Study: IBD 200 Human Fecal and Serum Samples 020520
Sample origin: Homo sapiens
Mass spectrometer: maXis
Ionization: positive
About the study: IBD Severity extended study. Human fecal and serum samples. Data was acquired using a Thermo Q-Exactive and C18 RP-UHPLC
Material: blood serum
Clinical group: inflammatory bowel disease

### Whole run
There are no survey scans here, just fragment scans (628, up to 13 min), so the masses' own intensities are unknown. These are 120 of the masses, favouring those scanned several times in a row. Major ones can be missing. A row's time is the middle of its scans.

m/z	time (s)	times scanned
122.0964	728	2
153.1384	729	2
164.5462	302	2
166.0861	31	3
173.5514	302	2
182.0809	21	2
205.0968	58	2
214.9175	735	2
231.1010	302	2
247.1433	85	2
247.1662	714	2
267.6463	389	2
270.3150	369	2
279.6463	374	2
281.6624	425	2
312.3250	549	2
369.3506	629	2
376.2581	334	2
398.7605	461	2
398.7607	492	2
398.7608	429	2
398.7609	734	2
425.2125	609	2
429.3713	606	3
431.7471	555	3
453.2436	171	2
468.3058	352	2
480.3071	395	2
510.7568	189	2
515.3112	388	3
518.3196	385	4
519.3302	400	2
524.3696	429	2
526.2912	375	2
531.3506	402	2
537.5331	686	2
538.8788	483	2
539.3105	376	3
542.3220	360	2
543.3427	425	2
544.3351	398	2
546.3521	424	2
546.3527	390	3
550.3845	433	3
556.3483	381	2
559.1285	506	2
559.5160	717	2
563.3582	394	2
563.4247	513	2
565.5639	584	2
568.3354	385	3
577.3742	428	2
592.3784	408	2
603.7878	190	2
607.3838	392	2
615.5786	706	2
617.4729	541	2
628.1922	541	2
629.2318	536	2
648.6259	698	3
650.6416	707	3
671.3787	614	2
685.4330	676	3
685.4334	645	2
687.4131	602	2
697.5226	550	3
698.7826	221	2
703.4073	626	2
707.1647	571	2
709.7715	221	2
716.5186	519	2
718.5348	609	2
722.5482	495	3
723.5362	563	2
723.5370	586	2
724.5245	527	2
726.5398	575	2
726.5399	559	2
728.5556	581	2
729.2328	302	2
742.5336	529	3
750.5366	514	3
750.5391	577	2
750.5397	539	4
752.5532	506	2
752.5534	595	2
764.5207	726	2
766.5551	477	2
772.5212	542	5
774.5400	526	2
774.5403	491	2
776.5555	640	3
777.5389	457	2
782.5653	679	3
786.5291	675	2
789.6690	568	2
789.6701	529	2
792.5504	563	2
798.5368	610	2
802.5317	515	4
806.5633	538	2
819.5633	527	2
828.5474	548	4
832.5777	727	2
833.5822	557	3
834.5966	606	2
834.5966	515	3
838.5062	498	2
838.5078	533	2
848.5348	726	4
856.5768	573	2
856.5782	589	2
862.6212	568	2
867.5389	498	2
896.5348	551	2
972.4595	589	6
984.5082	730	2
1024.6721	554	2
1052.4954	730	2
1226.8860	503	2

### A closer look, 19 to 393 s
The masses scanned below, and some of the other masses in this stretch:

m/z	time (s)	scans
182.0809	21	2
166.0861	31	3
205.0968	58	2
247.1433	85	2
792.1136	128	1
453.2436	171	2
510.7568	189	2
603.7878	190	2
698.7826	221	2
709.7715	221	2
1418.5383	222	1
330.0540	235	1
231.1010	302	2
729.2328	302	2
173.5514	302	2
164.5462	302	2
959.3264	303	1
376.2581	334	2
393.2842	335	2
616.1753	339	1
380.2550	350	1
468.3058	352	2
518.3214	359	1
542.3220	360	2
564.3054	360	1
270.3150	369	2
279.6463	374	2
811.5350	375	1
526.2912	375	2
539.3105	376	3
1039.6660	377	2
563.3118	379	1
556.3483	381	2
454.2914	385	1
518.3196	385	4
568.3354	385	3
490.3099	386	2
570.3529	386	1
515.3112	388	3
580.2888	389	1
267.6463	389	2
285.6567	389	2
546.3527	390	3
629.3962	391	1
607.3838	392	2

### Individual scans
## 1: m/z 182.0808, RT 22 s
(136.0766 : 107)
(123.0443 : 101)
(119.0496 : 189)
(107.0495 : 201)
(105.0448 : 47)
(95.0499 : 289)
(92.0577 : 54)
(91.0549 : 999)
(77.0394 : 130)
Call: Putatively Tyrosine (C9H11NO3, [M+H]+): NC(Cc1ccc(O)cc1)C(=O)O Isomers are not excluded. (Organic acids and derivatives / Carboxylic acids and derivatives).
Annotated peaks:
136.0766 = C8H10NO+ tyrosine immonium
123.0443 = C7H7O2+ (C2H5NO lost)
119.0496 = C8H7O+ (CH5NO2 lost)
107.0495 = C7H7O+ hydroxybenzyl
95.0499 = C6H7O+ (C3H5NO2 lost)
91.0549 = C7H7+ benzyl/tropylium
77.0394 = C6H5+ phenyl

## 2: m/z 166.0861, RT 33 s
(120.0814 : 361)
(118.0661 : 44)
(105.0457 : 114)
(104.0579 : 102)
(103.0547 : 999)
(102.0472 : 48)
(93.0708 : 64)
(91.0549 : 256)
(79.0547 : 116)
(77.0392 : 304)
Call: [M+H]+ of Phenylalanine (C9H11NO2); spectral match. NC(Cc1ccccc1)C(=O)O Regioisomers cannot be ruled out by MS2. Belongs to Organic acids and derivatives / Carboxylic acids and derivatives.
Annotated peaks:
120.0814 = C8H10N+ phenylalanine immonium
118.0661 = C8H8N+ (CH4O2 lost)
103.0547 = C8H7+ (CH5NO2 lost)
93.0708 = C7H9+ (C2H3NO2 lost)
91.0549 = C7H7+ benzyl/tropylium
79.0547 = C6H7+ (C3H5NO2 lost)
77.0392 = C6H5+ phenyl

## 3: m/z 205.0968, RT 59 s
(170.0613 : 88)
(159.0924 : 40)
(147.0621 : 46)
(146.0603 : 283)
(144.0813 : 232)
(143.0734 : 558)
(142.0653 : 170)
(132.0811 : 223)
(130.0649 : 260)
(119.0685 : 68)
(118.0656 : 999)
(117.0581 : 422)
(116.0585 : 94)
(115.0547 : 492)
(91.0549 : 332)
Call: Putatively Tryptophan (C11H12N2O2, [M+H]+): NC(Cc1c[nH]c2ccccc12)C(=O)O No standard was run, so an isomer is possible. (Organoheterocyclic compounds / Indoles and derivatives).
Annotated peaks:
170.0613 = C11H8NO+ (H2O + NH3 lost)
159.0924 = C10H11N2+ tryptophan immonium
146.0603 = C9H8NO+ (C2H5NO lost)
144.0813 = C10H10N+ (CH3NO2 lost)
143.0734 = C10H9N+•
142.0653 = C10H8N+ (CH5NO2 lost)
132.0811 = C9H10N+ (C2H3NO2 lost)
130.0649 = C9H8N+ indolylmethyl (quinolinium)
118.0656 = C8H8N+ (C3H5NO2 lost)
117.0581 = C8H7N+•
115.0547 = C9H7+ (C2H6N2O2 lost)
91.0549 = C7H7+

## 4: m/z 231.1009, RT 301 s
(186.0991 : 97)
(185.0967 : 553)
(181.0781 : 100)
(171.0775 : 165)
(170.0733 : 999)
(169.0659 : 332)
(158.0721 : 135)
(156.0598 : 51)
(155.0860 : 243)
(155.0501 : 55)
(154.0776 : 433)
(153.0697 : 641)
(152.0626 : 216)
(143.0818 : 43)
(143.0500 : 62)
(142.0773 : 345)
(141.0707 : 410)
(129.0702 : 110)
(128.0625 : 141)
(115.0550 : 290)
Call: Likely formula C14H14O3 ([M+H]+, ion C14H15O3+). Estimated probability 0.94. Class: Naphthalenes.
Annotated peaks:
185.0967 = C13H13O+ (CH2O2 lost)
170.0733 = C12H10O+•
169.0659 = C12H9O+ (C2H6O2 lost)
155.0860 = C12H11+ (C2H4O3 lost)
155.0501 = C11H7O+ (C3H8O2 lost)
154.0776 = C12H10+•
153.0697 = C12H9+ (C2H6O3 lost)
152.0626 = C12H8+•
143.0500 = C10H7O+ (C4H8O2 lost)
141.0707 = C11H9+ (C3H6O3 lost)
129.0702 = C10H9+
128.0625 = C10H8+•
115.0550 = C9H7+

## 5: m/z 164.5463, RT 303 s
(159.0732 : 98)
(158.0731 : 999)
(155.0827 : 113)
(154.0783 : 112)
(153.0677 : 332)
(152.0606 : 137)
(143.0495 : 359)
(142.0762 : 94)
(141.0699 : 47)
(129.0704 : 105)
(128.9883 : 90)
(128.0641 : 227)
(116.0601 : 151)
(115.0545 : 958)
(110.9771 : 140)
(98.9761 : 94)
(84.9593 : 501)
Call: No annotation.

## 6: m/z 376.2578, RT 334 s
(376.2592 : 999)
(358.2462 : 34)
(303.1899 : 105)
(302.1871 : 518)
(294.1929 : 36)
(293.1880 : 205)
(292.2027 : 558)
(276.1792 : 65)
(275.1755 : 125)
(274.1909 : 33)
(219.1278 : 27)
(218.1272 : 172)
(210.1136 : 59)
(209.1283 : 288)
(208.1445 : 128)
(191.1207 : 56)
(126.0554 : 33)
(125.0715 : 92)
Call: [M+H]+ of C21H33N3O3, probably CC(C)(C)C(=O)Nc1cc(NC(=O)C(C)(C)C)cc(NC(=O)C(C)(C)C)c1. Estimated probability 0.70. Class: Benzene and substituted derivatives.
Candidates for C21H33N3O3 [M+H]+, with the chance of each:
CC(C)(C)C(=O)Nc1cc(NC(=O)C(C)(C)C)cc(NC(=O)C(C)(C)C)c1: 70%
something else: 30%
Annotated peaks:
376.2592 = C21H34N3O3+ (precursor)
302.1871 = C17H24N3O2+ (C4H10O lost)
293.1880 = C16H25N2O3+ (C5H9N lost)
292.2027 = C16H26N3O2+ (C5H8O lost)
275.1755 = C16H23N2O2+
210.1136 = C11H16NO3+
208.1445 = C11H18N3O+
126.0554 = C6H8NO2+
125.0715 = C6H9N2O+

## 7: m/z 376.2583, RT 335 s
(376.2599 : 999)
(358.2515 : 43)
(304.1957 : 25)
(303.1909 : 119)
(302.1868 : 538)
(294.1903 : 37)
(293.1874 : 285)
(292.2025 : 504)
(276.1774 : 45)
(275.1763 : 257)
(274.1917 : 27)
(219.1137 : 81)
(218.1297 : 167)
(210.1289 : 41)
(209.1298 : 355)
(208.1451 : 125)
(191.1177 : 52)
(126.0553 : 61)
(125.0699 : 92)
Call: Ion formula C21H34N3O3+; adduct and structure open. Estimated probability 0.94. Class: Benzene and substituted derivatives.
Annotated peaks:
376.2599 = C21H34N3O3+ (precursor)
358.2515 = C21H32N3O2+ (H2O lost)
302.1868 = C17H24N3O2+ (C4H10O lost)
293.1874 = C16H25N2O3+ (C5H9N lost)
292.2025 = C16H26N3O2+ (C5H8O lost)
275.1763 = C16H23N2O2+
274.1917 = C16H24N3O+
219.1137 = C12H15N2O2+
218.1297 = C12H16N3O+
209.1298 = C11H17N2O2+
208.1451 = C11H18N3O+
126.0553 = C6H8NO2+

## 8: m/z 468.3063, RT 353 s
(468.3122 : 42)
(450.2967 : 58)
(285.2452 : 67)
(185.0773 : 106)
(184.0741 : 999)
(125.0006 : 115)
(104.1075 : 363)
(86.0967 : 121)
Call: lysophosphatidylcholine; LPC 14:0; C22H46NO7P; [M+H]+. Branching and the place of the chain on the backbone are not determined.
Annotated peaks:
468.3122 = C22H47NO7P+ (precursor)
285.2452 = C17H33O3+
125.0006 = C2H6O4P+
104.1075 = C5H14NO+
86.0967 = C5H12N+

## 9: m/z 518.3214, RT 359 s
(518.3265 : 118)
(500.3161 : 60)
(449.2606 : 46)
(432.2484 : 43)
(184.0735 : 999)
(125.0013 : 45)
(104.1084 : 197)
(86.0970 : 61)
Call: lysophosphatidylcholine; LPC 18:3; C26H48NO7P; [M+H]+.
Annotated peaks:
518.3265 = C26H49NO7P+ (precursor)
500.3161 = C26H47NO6P+ (H2O lost)
125.0013 = C2H6O4P+
104.1084 = C5H14NO+
86.0970 = C5H12N+

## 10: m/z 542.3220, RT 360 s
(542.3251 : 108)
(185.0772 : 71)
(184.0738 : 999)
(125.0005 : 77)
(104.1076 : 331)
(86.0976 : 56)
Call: [M+H]+ of LPC 20:5, C28H48NO7P (rule-based lipid annotation).
Annotated peaks:
542.3251 = C28H49NO7P+ (precursor)
125.0005 = C2H6O4P+
104.1076 = C5H14NO+
86.0976 = C5H12N+

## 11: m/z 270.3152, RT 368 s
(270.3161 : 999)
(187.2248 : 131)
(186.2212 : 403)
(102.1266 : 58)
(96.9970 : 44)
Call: Tentative composition C18H40N+.

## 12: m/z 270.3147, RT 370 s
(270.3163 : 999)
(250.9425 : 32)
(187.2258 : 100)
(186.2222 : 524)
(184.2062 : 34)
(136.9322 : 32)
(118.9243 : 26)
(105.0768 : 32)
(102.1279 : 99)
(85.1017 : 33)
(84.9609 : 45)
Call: Ion formula C18H40N+; adduct and structure open. Estimated probability 1.00. Class: Organonitrogen compounds.
Annotated peaks:
270.3163 = C18H40N+ (precursor)
186.2222 = C12H28N+ (C6H12 lost)
184.2062 = C12H26N+ (C6H14 lost)
102.1279 = C6H16N+
85.1017 = C6H13+

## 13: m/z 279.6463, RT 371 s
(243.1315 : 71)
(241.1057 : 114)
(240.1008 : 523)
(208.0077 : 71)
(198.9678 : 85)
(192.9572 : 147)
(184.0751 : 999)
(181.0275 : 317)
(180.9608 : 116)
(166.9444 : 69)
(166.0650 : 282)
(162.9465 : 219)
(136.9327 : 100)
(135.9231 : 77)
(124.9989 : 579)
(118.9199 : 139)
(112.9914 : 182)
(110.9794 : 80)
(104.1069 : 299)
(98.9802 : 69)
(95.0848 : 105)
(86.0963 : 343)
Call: Unassigned.

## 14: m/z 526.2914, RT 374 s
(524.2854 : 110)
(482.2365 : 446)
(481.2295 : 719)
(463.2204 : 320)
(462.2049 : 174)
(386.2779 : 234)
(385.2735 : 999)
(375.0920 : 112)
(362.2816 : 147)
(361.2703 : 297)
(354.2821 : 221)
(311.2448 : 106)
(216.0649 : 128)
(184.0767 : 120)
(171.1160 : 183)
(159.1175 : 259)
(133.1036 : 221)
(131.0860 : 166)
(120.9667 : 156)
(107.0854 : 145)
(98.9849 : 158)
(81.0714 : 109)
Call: Tentative composition C27H45NO7P+.

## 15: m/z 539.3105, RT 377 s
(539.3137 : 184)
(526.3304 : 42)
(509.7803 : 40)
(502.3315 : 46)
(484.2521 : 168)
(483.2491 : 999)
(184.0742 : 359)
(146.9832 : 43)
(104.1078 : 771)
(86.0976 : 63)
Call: Low-mass fragments fit 104.1078 C5H14NO+, 86.0976 C5H12N+. Possible markers: 104.1078 (choline). Formula candidates: C31H43N2O6+ 0.11.

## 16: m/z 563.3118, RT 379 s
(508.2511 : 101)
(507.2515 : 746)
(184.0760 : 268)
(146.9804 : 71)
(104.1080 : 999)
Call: Precursor loses C4H8 to 507.2515. Low-mass fragments fit 104.1080 C5H14NO+. Possible markers: 104.1080 (choline).

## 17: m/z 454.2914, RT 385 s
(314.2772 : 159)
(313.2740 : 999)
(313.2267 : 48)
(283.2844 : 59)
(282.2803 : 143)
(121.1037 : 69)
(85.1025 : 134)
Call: Lipid: LPE 16:0 (C21H44NO7P, [M+H]+). The spectrum gives chain length, not branching or attachment site.
Annotated peaks:
313.2740 = C19H37O3+
282.2803 = C18H36NO+
85.1025 = C6H13+

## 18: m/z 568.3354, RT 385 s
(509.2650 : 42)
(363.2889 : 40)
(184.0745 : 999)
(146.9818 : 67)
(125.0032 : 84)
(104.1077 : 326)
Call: Likely the lipid LPC 22:6 (C30H50NO7P, [M+H]+). Estimated probability 0.82.
Annotated peaks:
104.1077 = C5H14NO+

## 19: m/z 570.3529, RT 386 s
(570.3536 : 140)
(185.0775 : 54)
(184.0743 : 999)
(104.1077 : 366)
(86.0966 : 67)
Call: lysophosphatidylcholine; LPC 22:5; C30H52NO7P; [M+H]+. The chain is known only by its carbons and double bonds.
Annotated peaks:
570.3536 = C30H53NO7P+ (precursor)
104.1077 = C5H14NO+
86.0966 = C5H12N+

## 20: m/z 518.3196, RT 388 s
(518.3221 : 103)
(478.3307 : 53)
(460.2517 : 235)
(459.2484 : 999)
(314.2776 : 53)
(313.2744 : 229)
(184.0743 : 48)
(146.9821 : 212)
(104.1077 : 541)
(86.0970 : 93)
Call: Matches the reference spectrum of LPC 16:0: C24H50NO7P, ion [M+Na]+. Branching and the place of the chain on the backbone are not determined. (lysophosphatidylcholine).
Annotated peaks:
518.3221 = C24H50NNaO7P+ (precursor)
459.2484 = C21H41NaO7P+ (C3H9N lost)
313.2744 = C19H37O3+
146.9821 = C2H5NaO4P+
104.1077 = C5H14NO+
86.0970 = C5H12N+

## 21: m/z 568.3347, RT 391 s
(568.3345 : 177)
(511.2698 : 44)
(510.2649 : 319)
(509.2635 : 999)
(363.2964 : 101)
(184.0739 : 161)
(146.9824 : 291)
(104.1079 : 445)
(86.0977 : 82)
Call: Likely formula C28H52NO7P ([M+Na]+, ion C28H52NNaO7P+). Estimated probability 0.77. Class: Glycerophospholipids.
Annotated peaks:
568.3345 = C28H52NNaO7P+ (precursor)
509.2635 = C25H43NaO7P+ (C3H9N lost)
146.9824 = C2H5NaO4P+
104.1079 = C5H14NO+
86.0977 = C5H12N+

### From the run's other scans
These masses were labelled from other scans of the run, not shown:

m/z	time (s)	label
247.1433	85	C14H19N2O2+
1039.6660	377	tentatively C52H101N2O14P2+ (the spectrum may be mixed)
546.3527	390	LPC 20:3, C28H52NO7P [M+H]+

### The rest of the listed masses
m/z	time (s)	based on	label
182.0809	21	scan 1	putatively Tyrosine, C9H11NO3 [M+H]+
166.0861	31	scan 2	putatively Phenylalanine, C9H11NO2 [M+H]+
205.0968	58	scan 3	putatively Tryptophan, C11H12N2O2 [M+H]+
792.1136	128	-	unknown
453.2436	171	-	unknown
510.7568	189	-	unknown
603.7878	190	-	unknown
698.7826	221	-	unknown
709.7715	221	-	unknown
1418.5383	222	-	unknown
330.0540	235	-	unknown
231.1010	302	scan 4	probably C14H14O3 [M+H]+
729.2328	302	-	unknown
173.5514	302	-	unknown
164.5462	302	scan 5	unknown
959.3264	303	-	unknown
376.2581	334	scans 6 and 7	likely CC(C)(C)C(=O)Nc1cc(NC(=O)C(C)(C)C)cc(NC(=O)C(C)(C)C)c1, C21H33N3O3 [M+H]+, usually a lab contaminant
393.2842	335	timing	probably [M+NH4]+ of the molecule that gives 376.2581 (C21H33N3O3), usually a lab contaminant
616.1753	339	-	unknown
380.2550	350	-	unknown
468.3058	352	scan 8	LPC 14:0, C22H46NO7P [M+H]+
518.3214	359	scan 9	LPC 18:3, C26H48NO7P [M+H]+
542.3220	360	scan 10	LPC 20:5, C28H48NO7P [M+H]+
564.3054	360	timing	probably [M+Na]+ of the molecule that gives 542.3220 (LPC 20:5)
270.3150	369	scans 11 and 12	tentatively C18H40N+
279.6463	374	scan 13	unknown
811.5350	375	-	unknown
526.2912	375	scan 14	tentatively C27H45NO7P+
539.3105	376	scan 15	unknown
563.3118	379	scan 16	unknown
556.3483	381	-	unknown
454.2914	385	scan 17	LPE 16:0, C21H44NO7P [M+H]+
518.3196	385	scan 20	putatively LPC 16:0, C24H50NO7P [M+Na]+
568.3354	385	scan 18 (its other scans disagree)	likely LPC 22:6, C30H50NO7P [M+H]+
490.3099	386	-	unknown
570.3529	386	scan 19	LPC 22:5, C30H52NO7P [M+H]+
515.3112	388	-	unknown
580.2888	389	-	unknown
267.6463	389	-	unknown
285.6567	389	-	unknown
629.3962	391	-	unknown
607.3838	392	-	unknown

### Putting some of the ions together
- At 334 s, 2 masses probably come from one molecule, likely CC(C)(C)C(=O)Nc1cc(NC(=O)C(C)(C)C)cc(NC(=O)C(C)(C)C)c1 (C21H33N3O3), usually a lab contaminant: 376.2581 [M+H]+ and 393.2842 [M+NH4]+.
- At 360 s, 2 masses probably come from one molecule, LPC 20:5 (C28H48NO7P): 542.3220 [M+H]+ and 564.3054 [M+Na]+.